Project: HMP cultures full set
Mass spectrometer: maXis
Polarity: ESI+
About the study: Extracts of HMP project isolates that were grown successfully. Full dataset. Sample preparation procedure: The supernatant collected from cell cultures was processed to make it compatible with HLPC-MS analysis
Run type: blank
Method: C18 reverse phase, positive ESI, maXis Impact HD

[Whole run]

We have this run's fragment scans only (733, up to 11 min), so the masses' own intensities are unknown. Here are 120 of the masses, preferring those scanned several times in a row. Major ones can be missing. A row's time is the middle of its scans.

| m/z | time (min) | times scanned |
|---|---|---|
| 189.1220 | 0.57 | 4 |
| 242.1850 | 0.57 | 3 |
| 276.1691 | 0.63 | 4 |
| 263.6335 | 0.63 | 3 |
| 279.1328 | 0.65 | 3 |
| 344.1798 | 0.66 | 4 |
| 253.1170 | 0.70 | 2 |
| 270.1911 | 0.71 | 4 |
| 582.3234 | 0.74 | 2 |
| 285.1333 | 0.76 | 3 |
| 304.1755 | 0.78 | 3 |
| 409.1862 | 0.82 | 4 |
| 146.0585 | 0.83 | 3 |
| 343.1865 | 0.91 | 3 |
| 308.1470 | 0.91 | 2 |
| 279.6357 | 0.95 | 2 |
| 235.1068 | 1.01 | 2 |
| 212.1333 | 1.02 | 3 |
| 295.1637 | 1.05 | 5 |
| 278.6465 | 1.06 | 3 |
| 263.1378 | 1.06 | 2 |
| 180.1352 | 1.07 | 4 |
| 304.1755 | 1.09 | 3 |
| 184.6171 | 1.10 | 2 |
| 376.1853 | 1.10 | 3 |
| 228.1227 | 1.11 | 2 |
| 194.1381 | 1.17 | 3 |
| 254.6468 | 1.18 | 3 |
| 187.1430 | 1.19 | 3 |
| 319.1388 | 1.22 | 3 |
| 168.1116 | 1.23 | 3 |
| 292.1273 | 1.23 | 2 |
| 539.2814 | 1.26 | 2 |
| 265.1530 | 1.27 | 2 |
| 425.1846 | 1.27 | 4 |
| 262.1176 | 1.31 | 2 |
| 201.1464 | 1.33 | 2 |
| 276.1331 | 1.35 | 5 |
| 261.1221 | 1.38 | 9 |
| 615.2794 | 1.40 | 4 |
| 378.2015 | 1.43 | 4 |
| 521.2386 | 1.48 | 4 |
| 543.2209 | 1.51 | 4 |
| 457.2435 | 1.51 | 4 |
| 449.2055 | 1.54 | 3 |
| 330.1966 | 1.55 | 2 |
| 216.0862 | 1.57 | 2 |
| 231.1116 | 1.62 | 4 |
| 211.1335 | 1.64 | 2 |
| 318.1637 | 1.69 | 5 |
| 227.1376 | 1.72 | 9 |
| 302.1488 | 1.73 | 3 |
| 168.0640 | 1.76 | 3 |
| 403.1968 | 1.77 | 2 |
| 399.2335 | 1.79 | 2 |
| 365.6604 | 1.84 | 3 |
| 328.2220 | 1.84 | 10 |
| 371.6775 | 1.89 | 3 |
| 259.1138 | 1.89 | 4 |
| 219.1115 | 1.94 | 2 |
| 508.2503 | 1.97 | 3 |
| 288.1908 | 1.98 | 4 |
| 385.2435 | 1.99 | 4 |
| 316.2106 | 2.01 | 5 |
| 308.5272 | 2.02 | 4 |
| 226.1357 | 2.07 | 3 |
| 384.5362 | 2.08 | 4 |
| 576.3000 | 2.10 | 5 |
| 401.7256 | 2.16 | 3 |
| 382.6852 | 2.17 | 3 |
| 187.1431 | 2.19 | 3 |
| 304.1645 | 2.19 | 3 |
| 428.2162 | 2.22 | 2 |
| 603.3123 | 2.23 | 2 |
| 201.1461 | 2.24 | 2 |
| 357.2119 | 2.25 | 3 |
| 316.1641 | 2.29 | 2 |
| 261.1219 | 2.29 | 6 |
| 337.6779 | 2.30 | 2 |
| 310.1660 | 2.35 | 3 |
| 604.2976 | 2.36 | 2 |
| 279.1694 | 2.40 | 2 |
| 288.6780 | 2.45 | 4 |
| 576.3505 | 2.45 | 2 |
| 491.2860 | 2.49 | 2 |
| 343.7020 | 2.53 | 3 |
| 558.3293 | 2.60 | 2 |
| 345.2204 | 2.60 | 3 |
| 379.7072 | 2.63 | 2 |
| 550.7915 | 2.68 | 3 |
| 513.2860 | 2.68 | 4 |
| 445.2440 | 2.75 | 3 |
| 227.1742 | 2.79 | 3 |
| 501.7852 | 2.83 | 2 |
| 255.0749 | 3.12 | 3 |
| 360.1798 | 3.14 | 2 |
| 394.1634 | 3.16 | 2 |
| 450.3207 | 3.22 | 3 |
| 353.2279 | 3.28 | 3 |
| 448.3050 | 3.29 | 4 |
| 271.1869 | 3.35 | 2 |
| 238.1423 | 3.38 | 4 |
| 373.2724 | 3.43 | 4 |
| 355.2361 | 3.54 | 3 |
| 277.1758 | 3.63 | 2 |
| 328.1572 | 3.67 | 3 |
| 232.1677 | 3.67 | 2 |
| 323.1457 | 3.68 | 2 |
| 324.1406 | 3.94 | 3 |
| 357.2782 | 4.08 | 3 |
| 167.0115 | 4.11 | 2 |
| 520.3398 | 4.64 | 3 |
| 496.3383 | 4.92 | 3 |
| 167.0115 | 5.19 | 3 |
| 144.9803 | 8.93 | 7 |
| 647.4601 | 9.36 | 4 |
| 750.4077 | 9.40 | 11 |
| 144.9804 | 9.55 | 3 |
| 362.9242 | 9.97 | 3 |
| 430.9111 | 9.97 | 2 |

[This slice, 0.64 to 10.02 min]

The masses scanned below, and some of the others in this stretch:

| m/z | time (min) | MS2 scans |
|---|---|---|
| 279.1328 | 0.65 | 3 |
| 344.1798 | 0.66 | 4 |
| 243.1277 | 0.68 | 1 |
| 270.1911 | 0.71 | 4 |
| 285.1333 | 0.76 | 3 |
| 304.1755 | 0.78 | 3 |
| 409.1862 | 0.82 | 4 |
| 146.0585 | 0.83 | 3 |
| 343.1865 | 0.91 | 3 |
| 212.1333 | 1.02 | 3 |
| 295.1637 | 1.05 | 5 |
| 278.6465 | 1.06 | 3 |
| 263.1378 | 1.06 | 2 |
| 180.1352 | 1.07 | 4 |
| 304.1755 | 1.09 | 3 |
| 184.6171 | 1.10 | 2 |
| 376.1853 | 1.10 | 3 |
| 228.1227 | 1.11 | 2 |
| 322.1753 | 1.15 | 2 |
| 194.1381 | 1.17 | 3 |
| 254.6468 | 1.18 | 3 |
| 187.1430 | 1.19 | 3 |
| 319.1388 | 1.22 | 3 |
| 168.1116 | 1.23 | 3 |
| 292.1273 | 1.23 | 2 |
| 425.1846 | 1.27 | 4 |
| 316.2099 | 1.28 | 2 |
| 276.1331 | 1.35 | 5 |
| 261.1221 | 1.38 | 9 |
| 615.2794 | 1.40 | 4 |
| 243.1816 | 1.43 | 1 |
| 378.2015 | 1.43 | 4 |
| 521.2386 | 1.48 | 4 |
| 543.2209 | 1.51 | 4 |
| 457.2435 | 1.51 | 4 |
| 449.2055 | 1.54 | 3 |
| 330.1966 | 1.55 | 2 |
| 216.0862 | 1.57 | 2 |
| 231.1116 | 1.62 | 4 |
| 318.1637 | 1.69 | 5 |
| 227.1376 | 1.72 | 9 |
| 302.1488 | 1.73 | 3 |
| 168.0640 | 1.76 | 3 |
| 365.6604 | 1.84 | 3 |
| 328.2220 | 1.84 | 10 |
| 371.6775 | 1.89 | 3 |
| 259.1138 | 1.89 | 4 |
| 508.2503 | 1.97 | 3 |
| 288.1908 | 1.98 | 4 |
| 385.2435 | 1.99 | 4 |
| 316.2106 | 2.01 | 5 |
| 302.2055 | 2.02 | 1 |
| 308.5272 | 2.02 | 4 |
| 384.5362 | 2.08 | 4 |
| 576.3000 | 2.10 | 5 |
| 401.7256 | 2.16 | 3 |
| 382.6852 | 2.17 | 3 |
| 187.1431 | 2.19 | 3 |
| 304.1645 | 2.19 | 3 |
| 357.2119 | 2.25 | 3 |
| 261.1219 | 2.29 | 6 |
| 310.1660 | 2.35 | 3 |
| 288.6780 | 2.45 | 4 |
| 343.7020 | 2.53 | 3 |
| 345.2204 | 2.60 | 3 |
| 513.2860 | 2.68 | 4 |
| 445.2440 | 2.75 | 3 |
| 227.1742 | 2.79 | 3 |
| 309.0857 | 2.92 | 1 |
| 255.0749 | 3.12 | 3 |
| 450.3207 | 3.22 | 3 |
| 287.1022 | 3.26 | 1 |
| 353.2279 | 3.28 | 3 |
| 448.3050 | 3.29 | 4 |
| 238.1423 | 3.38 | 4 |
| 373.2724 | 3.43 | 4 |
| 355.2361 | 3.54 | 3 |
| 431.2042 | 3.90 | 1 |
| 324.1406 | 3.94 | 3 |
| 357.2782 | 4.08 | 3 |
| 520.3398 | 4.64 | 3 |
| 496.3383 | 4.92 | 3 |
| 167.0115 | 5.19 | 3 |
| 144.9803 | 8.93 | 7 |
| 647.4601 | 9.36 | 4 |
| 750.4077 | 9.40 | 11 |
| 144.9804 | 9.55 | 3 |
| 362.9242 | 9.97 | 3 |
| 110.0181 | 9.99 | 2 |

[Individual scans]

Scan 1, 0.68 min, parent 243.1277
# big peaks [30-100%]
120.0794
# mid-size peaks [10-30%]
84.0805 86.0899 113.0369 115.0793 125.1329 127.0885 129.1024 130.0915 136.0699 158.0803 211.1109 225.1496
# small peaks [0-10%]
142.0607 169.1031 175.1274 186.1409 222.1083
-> Small ions: 129.1024 C6H13N2O+, 125.1329 C9H17+, 84.0805 C5H10N+.

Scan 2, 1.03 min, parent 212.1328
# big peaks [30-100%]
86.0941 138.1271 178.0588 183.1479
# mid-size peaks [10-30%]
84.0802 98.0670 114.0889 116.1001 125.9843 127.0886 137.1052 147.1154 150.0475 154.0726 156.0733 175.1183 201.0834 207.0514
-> Small ions: 138.1271 C9H16N+.

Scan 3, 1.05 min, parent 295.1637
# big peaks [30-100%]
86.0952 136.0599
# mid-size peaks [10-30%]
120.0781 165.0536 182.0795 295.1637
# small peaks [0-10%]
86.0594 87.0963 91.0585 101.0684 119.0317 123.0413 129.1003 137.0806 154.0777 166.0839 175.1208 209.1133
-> Likely H-Leu-Tyr-OH, CC(C)CC(N)C(=O)NC(Cc1ccc(O)cc1)C(=O)O or a close isomer (C15H22N2O4, [M+H]+).
Ranked candidates for C15H22N2O4 [M+H]+: 24% H-Leu-Tyr-OH, CC(C)CC(N)C(=O)NC(Cc1ccc(O)cc1)C(=O)O | 13% Ile-Tyr, CCC(C)C(N)C(=O)NC(Cc1ccc(O)cc1)C(=O)O | 63% something else
Peaks: m/z 86.0952 C5H12N+ | m/z 136.0599 C4H10NO4+ | m/z 137.0806 C5H13O4+ | m/z 165.0536 C9H9O3+ | m/z 182.0795 C9H12NO3+ | m/z 295.1637 precursor

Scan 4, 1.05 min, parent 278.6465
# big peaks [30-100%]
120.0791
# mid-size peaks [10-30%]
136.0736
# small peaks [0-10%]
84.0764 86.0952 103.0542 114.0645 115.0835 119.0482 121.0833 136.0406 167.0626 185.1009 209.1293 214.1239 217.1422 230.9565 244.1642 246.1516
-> No confident match or formula.

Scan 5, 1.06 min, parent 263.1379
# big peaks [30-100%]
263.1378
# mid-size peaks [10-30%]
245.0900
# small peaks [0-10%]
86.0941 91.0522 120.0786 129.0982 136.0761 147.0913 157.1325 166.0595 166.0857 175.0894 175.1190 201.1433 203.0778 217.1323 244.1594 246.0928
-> Ion formula probably C14H19N2O3+. This scan alone may not settle the call.

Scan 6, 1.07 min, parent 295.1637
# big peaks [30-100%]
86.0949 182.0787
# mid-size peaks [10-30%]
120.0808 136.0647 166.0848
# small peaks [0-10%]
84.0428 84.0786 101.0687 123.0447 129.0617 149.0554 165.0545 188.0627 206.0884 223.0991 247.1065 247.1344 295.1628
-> Likely H-Leu-Tyr-OH, CC(C)CC(N)C(=O)NC(Cc1ccc(O)cc1)C(=O)O or a close isomer (C15H22N2O4, [M+H]+). This scan alone may not settle the call.
Ranked candidates for C15H22N2O4 [M+H]+: 40% H-Leu-Tyr-OH, CC(C)CC(N)C(=O)NC(Cc1ccc(O)cc1)C(=O)O | 28% Ile-Tyr, CCC(C)C(N)C(=O)NC(Cc1ccc(O)cc1)C(=O)O | 32% something else
Peaks: m/z 86.0949 C5H12N+ | m/z 123.0447 C7H7O2+ | m/z 166.0848 C9H12NO2+ | m/z 295.1628 precursor

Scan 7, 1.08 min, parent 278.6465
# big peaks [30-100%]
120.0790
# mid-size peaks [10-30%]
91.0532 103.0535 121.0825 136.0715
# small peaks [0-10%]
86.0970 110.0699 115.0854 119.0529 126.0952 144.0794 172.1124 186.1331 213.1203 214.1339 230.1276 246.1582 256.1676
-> No annotation.

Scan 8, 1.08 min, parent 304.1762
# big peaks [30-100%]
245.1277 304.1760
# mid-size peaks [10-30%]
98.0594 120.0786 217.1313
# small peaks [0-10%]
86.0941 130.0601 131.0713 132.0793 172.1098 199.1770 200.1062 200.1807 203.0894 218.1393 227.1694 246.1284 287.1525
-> Likely N=C(N)NCCCC1NC(=O)C(Cc2ccccc2)NC1=O or a close isomer (C15H21N5O2, [M+H]+). Likely class: Carboxylic acids and derivatives. This scan alone may not settle the call.
Peaks: m/z 98.0594 C5H8NO+ | m/z 130.0601 C4H8N3O2+ | m/z 132.0793 C9H10N+ | m/z 200.1062 C13H14NO+ | m/z 218.1393 C11H16N5+ loss of C4H6O2 | m/z 245.1277 C14H17N2O2+ loss of CH5N3 | m/z 304.1760 precursor

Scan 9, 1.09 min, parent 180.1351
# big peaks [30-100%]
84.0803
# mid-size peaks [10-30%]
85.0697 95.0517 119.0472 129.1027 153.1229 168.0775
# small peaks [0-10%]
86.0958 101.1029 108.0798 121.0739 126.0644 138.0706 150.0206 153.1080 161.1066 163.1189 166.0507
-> Mass differences fit HCN to 153.1229. Small ions: 86.0958 C5H12N+, 84.0803 C5H10N+.

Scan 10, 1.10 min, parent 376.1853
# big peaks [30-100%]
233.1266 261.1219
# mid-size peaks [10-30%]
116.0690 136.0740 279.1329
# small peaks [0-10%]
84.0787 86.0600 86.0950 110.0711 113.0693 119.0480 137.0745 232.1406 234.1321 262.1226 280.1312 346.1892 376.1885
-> Likely Pro-Tyr-Pro, O=C(NC(Cc1ccc(O)cc1)C(=O)N1CCCC1C(=O)O)C1CCCN1 or a close isomer (C19H25N3O5, [M+H]+).
Peaks: m/z 86.0950 C5H12N+ | m/z 116.0690 C5H10NO2+ | m/z 233.1266 C13H17N2O2+ | m/z 261.1219 C14H17N2O3+ | m/z 279.1329 C14H19N2O4+ loss of C5H7NO | m/z 376.1885 precursor

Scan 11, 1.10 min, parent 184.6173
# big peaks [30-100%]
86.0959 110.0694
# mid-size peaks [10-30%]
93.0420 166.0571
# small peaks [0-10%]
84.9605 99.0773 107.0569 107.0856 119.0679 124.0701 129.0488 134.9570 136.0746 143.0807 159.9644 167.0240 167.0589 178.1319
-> No confident match or formula.

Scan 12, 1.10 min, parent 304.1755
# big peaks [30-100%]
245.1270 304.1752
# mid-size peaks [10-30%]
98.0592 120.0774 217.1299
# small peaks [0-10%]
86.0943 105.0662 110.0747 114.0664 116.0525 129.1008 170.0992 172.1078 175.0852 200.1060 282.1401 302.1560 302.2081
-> Ion formula probably C15H22N5O2+.
Ranked candidates for C15H21N5O2 [M+H]+: 43% N=C(N)NCCCC1NC(=O)C(Cc2ccccc2)NC1=O | 57% something else
Peaks: m/z 98.0592 C5H8NO+ | m/z 105.0662 C3H9N2O2+ | m/z 114.0664 C4H8N3O+ | m/z 172.1078 C7H14N3O2+ | m/z 175.0852 C10H11N2O+ | m/z 200.1060 C13H14NO+ | m/z 217.1299 C11H15N5+• | m/z 245.1270 C14H17N2O2+ loss of CH5N3 | m/z 304.1752 precursor

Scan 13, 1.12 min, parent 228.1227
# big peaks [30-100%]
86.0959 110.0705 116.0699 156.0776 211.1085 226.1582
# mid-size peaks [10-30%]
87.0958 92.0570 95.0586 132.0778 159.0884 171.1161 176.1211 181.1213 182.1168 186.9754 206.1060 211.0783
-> Ion formula probably C11H18NO4+.
Peaks: m/z 86.0959 C5H12N+ | m/z 116.0699 C5H10NO2+ | m/z 182.1168 C10H16NO2+ loss of CH2O2

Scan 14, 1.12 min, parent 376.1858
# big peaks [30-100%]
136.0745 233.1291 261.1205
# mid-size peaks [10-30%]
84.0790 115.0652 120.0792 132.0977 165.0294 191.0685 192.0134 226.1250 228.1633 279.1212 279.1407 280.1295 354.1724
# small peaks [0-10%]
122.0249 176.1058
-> [M+H]+ of C19H25N3O5; a weak lead is Pro-Tyr-Pro, O=C(NC(Cc1ccc(O)cc1)C(=O)N1CCCC1C(=O)O)C1CCCN1 or something close to it. This scan alone may not settle the call.
Peaks: m/z 136.0745 C8H10NO+ | m/z 165.0294 C7H5N2O3+ | m/z 176.1058 C11H14NO+ | m/z 233.1291 C13H17N2O2+ | m/z 261.1205 C14H17N2O3+ | m/z 279.1212 C15H19O5+ loss of C4H7N3 | m/z 280.1295 C13H18N3O4+ loss of C6H8O

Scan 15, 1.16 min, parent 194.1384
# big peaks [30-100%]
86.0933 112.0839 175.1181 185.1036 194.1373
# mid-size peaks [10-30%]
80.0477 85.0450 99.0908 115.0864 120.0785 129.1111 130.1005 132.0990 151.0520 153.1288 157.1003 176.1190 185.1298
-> Ion formula probably C8H20NO4+. This scan alone may not settle the call. Much of the strong signal is not assigned to this ion.

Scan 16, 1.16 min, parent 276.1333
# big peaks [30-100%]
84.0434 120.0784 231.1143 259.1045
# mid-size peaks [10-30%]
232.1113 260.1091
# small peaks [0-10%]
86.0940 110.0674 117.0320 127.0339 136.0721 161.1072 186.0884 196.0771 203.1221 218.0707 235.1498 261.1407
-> The ion is C14H18N3O3+. This scan alone may not settle the call.

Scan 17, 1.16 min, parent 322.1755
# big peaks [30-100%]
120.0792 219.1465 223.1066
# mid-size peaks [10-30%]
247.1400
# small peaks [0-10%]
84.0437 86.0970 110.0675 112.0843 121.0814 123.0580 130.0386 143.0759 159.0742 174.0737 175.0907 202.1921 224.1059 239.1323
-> Likely Val-Phe-Gly, CC(C)C(N)C(=O)NC(Cc1ccccc1)C(=O)NCC(=O)O or a close isomer (C16H23N3O4, [M+H]+).
Peaks: m/z 84.0437 C4H6NO+ | m/z 86.0970 C5H12N+ | m/z 223.1066 C11H15N2O3+ loss of C5H9NO | m/z 224.1059 C15H14NO+

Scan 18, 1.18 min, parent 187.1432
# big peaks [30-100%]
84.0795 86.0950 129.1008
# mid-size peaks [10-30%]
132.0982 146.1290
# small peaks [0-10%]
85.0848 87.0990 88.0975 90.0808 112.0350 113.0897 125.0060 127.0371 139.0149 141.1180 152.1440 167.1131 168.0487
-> C9H19N2O2+; most likely C9H18N2O2 as [M+H]+. No structure assigned. This scan alone may not settle the call.
Peaks: m/z 84.0795 C5H10N+ | m/z 86.0950 C5H12N+ | m/z 129.1008 C6H13N2O+ loss of C3H6O

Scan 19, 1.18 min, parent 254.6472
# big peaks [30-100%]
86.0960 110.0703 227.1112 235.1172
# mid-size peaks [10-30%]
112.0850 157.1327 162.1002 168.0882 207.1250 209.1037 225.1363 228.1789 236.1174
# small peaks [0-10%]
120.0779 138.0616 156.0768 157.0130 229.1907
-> Unknown.

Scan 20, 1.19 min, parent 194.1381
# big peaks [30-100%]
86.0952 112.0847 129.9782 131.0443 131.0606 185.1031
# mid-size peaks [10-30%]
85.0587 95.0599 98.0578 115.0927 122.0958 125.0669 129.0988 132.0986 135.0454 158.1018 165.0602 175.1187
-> Ion formula probably C8H20NO4+. This scan alone may not settle the call. Much of the strong signal is not assigned to this ion.

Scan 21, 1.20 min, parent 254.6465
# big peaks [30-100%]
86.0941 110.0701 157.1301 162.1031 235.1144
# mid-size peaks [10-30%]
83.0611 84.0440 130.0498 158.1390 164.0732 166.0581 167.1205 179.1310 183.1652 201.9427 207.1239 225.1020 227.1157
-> No confident match or formula.

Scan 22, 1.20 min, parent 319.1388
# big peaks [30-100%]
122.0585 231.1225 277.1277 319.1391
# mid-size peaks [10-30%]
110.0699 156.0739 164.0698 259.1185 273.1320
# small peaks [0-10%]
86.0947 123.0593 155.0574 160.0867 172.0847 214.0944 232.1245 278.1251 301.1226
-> C15H19N4O4+; most likely C15H18N4O4 as [M+H]+. No structure assigned.
Ranked candidates for C15H18N4O4 [M+H]+: 17% CC(=O)c1cccn1CCC(=O)NC(Cc1cnc[nH]1)C(=O)O (in silico) | 83% something else
Peaks: m/z 110.0699 C5H8N3+ | m/z 164.0698 C9H10NO2+ | m/z 231.1225 C12H15N4O+ loss of C3H4O3 | m/z 259.1185 C13H15N4O2+ loss of C2H4O2 | m/z 273.1320 C14H17N4O2+ loss of CH2O2 | m/z 277.1277 C13H17N4O3+ loss of C2H2O | m/z 319.1391 precursor

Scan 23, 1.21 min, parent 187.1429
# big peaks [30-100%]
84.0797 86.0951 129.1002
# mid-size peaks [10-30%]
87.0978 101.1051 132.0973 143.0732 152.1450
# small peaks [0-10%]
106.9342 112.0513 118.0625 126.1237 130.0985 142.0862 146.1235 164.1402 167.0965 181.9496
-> The ion is C9H19N2O2+. This scan alone may not settle the call.
Peaks: m/z 84.0797 C5H10N+ | m/z 86.0951 C5H12N+

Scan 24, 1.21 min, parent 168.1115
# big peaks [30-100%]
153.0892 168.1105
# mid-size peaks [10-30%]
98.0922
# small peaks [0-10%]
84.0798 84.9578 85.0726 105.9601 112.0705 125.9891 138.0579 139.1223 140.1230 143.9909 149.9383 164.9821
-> Small ions: 84.0798 C5H10N+.

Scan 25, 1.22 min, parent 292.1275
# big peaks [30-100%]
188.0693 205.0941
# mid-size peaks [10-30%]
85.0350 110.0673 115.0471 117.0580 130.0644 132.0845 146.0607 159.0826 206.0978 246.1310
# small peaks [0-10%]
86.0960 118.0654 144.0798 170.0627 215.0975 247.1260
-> C14H18N3O4+; most likely C14H17N3O4 as [M+H]+. No structure assigned. This scan alone may not settle the call.
Ranked candidates for C14H17N3O4 [M+H]+: 18% NC(CO)C(=O)NC(Cc1c[nH]c2ccccc12)C(=O)O | 82% something else
Peaks: m/z 86.0960 C5H12N+ | m/z 117.0580 C8H7N+• | m/z 118.0654 C8H8N+ | m/z 130.0644 C9H8N+ | m/z 144.0798 C10H10N+ | m/z 146.0607 C9H8NO+ | m/z 188.0693 C11H10NO2+

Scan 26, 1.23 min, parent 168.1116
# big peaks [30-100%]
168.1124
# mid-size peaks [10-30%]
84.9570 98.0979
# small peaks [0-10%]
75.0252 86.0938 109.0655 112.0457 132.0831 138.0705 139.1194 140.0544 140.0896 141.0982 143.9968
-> The ion is C8H14N3O+. This scan alone may not settle the call.

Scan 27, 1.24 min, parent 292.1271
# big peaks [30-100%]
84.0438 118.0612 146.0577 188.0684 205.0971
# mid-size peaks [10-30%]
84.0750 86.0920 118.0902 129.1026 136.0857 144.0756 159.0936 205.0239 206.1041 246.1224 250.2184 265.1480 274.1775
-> Ion formula probably C14H18N3O4+.
Ranked candidates for C14H17N3O4 [M+H]+: 39% NC(CO)C(=O)NC(Cc1c[nH]c2ccccc12)C(=O)O | 61% something else
Peaks: m/z 84.0438 C4H6NO+ | m/z 118.0612 C3H8N3O2+ | m/z 129.1026 C6H13N2O+ | m/z 136.0857 C7H10N3+ | m/z 144.0756 C5H10N3O2+ | m/z 205.0239 C9H5N2O4+ loss of C5H13N | m/z 205.0971 C11H13N2O2+ loss of C3H5NO2 | m/z 206.1041 C11H14N2O2+• | m/z 246.1224 C13H16N3O2+ loss of CH2O2

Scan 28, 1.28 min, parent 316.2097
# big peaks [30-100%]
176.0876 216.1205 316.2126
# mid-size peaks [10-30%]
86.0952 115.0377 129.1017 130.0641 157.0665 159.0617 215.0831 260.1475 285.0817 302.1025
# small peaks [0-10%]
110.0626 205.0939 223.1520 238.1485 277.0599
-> Ion formula probably C16H30NO5+. This scan alone may not settle the call. Much of the strong signal is not assigned to this ion.

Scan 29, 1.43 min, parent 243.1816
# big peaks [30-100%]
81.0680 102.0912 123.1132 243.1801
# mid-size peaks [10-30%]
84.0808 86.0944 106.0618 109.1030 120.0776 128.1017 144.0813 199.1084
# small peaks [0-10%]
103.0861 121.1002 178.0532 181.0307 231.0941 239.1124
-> Small ions: 103.0861 C4H11N2O+, 84.0808 C5H10N+.

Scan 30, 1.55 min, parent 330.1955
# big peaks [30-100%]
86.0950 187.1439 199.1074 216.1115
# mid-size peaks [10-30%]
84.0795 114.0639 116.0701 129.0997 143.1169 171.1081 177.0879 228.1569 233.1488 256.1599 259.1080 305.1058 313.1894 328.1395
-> Small ions: 116.0701 C5H10NO2+, 86.0950 C5H12N+, 84.0795 C5H10N+.

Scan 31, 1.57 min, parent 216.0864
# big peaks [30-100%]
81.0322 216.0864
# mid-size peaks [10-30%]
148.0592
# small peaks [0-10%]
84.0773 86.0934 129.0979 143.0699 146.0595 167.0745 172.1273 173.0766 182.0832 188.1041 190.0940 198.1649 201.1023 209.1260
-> [M+H]+ of C10H9N5O; best candidate, uncertain: kinetin, c1coc(CNc2[nH]cnc3ncnc2-3)c1. This scan alone may not settle the call.
Ranked candidates for C10H9N5O [M+H]+: 51% kinetin, c1coc(CNc2[nH]cnc3ncnc2-3)c1 | 12% N-(furan-2-ylmethyl)-1H-pyrazolo[5,4-d]pyrimidin-4-amine, c1coc(CN=c2ncnc3[nH][nH]cc2-3)c1 | 37% something else

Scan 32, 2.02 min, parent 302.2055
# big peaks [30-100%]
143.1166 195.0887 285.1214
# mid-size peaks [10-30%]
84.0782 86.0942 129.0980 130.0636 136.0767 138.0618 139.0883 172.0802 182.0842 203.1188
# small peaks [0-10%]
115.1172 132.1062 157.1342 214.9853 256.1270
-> Ion formula probably C14H28N3O4+. This scan alone may not settle the call. Much of the strong signal is not assigned to this ion.

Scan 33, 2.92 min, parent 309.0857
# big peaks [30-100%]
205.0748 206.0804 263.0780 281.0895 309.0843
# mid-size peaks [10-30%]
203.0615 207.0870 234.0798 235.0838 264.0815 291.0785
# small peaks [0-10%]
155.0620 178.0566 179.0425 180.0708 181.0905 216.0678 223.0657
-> Ion formula probably C17H13N2O4+. This scan alone may not settle the call.

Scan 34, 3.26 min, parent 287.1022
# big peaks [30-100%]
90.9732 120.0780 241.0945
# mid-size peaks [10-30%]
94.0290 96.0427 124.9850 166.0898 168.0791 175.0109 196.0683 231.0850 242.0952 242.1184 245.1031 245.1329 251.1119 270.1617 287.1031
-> The ion is C15H15N2O4+. This scan alone may not settle the call.

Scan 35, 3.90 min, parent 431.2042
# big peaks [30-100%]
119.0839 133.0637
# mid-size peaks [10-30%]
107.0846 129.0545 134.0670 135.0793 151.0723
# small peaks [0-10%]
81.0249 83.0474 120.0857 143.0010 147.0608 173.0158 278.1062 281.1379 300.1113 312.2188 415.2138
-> Ion formula probably C24H31O7+. This scan alone may not settle the call.
Peaks: m/z 107.0846 C8H11+ | m/z 129.0545 C6H9O3+ | m/z 133.0637 C9H9O+ | m/z 135.0793 C9H11O+ | m/z 281.1379 C15H21O5+

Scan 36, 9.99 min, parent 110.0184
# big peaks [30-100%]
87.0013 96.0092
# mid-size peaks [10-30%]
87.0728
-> Reads as inorganic or metal-containing ion. This scan alone may not settle the call.

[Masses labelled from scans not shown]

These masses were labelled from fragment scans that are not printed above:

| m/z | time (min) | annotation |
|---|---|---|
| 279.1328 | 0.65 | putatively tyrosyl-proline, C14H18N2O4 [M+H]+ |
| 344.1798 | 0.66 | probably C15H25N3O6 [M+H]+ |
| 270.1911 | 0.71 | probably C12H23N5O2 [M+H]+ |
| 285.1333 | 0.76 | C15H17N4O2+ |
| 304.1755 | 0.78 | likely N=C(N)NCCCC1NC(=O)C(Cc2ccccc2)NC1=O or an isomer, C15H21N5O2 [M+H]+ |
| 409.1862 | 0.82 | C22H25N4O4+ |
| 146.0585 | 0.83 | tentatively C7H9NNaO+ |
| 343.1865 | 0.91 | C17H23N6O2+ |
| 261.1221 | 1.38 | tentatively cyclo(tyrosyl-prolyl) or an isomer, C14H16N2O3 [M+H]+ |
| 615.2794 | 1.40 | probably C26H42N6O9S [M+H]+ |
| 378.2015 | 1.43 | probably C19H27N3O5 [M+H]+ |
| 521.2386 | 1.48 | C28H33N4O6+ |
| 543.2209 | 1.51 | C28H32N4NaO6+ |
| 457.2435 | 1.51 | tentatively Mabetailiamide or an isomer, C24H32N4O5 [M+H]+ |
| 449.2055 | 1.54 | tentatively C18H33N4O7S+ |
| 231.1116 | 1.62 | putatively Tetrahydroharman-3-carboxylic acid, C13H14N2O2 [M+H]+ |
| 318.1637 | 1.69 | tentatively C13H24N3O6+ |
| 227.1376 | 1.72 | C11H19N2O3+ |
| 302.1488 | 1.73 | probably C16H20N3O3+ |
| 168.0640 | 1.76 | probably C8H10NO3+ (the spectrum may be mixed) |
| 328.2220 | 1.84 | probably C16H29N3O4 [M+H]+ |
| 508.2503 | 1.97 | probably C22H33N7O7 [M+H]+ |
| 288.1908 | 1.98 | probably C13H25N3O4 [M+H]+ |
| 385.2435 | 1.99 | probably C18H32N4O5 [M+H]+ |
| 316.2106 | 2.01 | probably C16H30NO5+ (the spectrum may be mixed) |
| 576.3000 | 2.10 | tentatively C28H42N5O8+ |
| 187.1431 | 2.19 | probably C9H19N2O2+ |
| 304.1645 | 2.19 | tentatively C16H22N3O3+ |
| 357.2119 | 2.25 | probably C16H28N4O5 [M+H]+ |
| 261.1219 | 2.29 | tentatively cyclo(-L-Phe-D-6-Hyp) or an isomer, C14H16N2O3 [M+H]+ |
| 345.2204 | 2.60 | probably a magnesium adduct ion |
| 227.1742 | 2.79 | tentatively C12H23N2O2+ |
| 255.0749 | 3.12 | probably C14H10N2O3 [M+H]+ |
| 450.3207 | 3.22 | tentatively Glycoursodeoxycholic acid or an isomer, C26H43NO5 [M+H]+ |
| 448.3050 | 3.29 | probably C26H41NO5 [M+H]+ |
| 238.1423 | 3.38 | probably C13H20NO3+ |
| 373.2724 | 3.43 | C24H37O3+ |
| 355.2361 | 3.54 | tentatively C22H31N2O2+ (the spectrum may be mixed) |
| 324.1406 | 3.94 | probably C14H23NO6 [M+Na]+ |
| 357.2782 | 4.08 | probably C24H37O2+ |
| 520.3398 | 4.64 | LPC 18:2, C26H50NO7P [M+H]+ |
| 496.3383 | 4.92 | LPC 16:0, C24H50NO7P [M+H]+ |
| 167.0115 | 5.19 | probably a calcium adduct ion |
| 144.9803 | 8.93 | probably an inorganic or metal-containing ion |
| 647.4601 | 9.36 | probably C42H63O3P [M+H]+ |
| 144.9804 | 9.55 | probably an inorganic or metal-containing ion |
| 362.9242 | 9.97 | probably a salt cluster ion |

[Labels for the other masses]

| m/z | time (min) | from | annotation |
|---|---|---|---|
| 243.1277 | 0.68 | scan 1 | unlabelled |
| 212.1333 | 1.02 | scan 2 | unlabelled |
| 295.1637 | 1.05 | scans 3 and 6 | likely H-Leu-Tyr-OH or an isomer, C15H22N2O4 [M+H]+ |
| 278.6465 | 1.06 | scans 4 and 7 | unlabelled |
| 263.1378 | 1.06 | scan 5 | tentatively C14H19N2O3+ |
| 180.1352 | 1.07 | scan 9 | unlabelled |
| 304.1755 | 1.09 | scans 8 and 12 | likely N=C(N)NCCCC1NC(=O)C(Cc2ccccc2)NC1=O or an isomer, C15H21N5O2 [M+H]+ |
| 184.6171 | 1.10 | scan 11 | unlabelled |
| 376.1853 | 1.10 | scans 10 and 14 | likely Pro-Tyr-Pro or an isomer, C19H25N3O5 [M+H]+ |
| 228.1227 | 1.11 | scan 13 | tentatively C11H18NO4+ |
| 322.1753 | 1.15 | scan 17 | likely Val-Phe-Gly or an isomer, C16H23N3O4 [M+H]+ |
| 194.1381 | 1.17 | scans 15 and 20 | tentatively C8H20NO4+ (the spectrum may be mixed) |
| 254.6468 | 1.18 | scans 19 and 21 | unlabelled |
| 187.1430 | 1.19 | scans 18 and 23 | probably C9H18N2O2 [M+H]+ |
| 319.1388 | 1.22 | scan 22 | probably C15H18N4O4 [M+H]+ |
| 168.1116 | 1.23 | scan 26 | probably C8H14N3O+ |
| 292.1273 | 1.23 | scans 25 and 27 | probably C14H17N3O4 [M+H]+ |
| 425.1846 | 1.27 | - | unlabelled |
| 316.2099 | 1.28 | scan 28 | tentatively C16H30NO5+ (the spectrum may be mixed) |
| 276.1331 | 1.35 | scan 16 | probably C14H18N3O3+ |
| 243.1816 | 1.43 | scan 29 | unlabelled |
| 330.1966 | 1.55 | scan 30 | unlabelled |
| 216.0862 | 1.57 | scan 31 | tentatively kinetin, C10H9N5O [M+H]+ |
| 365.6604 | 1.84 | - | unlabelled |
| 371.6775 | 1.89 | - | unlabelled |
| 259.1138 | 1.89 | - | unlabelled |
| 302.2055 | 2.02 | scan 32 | tentatively C14H28N3O4+ (the spectrum may be mixed) |
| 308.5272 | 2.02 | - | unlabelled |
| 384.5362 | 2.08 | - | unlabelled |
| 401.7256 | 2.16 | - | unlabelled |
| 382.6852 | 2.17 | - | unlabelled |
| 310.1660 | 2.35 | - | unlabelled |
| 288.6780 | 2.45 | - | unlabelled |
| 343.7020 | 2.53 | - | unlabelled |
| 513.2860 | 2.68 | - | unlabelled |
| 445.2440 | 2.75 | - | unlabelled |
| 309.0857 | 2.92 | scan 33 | tentatively C17H13N2O4+ |
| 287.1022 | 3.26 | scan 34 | probably C15H15N2O4+ |
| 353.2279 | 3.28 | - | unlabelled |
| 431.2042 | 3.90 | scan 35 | tentatively C24H31O7+ |
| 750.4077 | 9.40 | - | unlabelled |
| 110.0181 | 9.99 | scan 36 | probably an inorganic or metal-containing ion |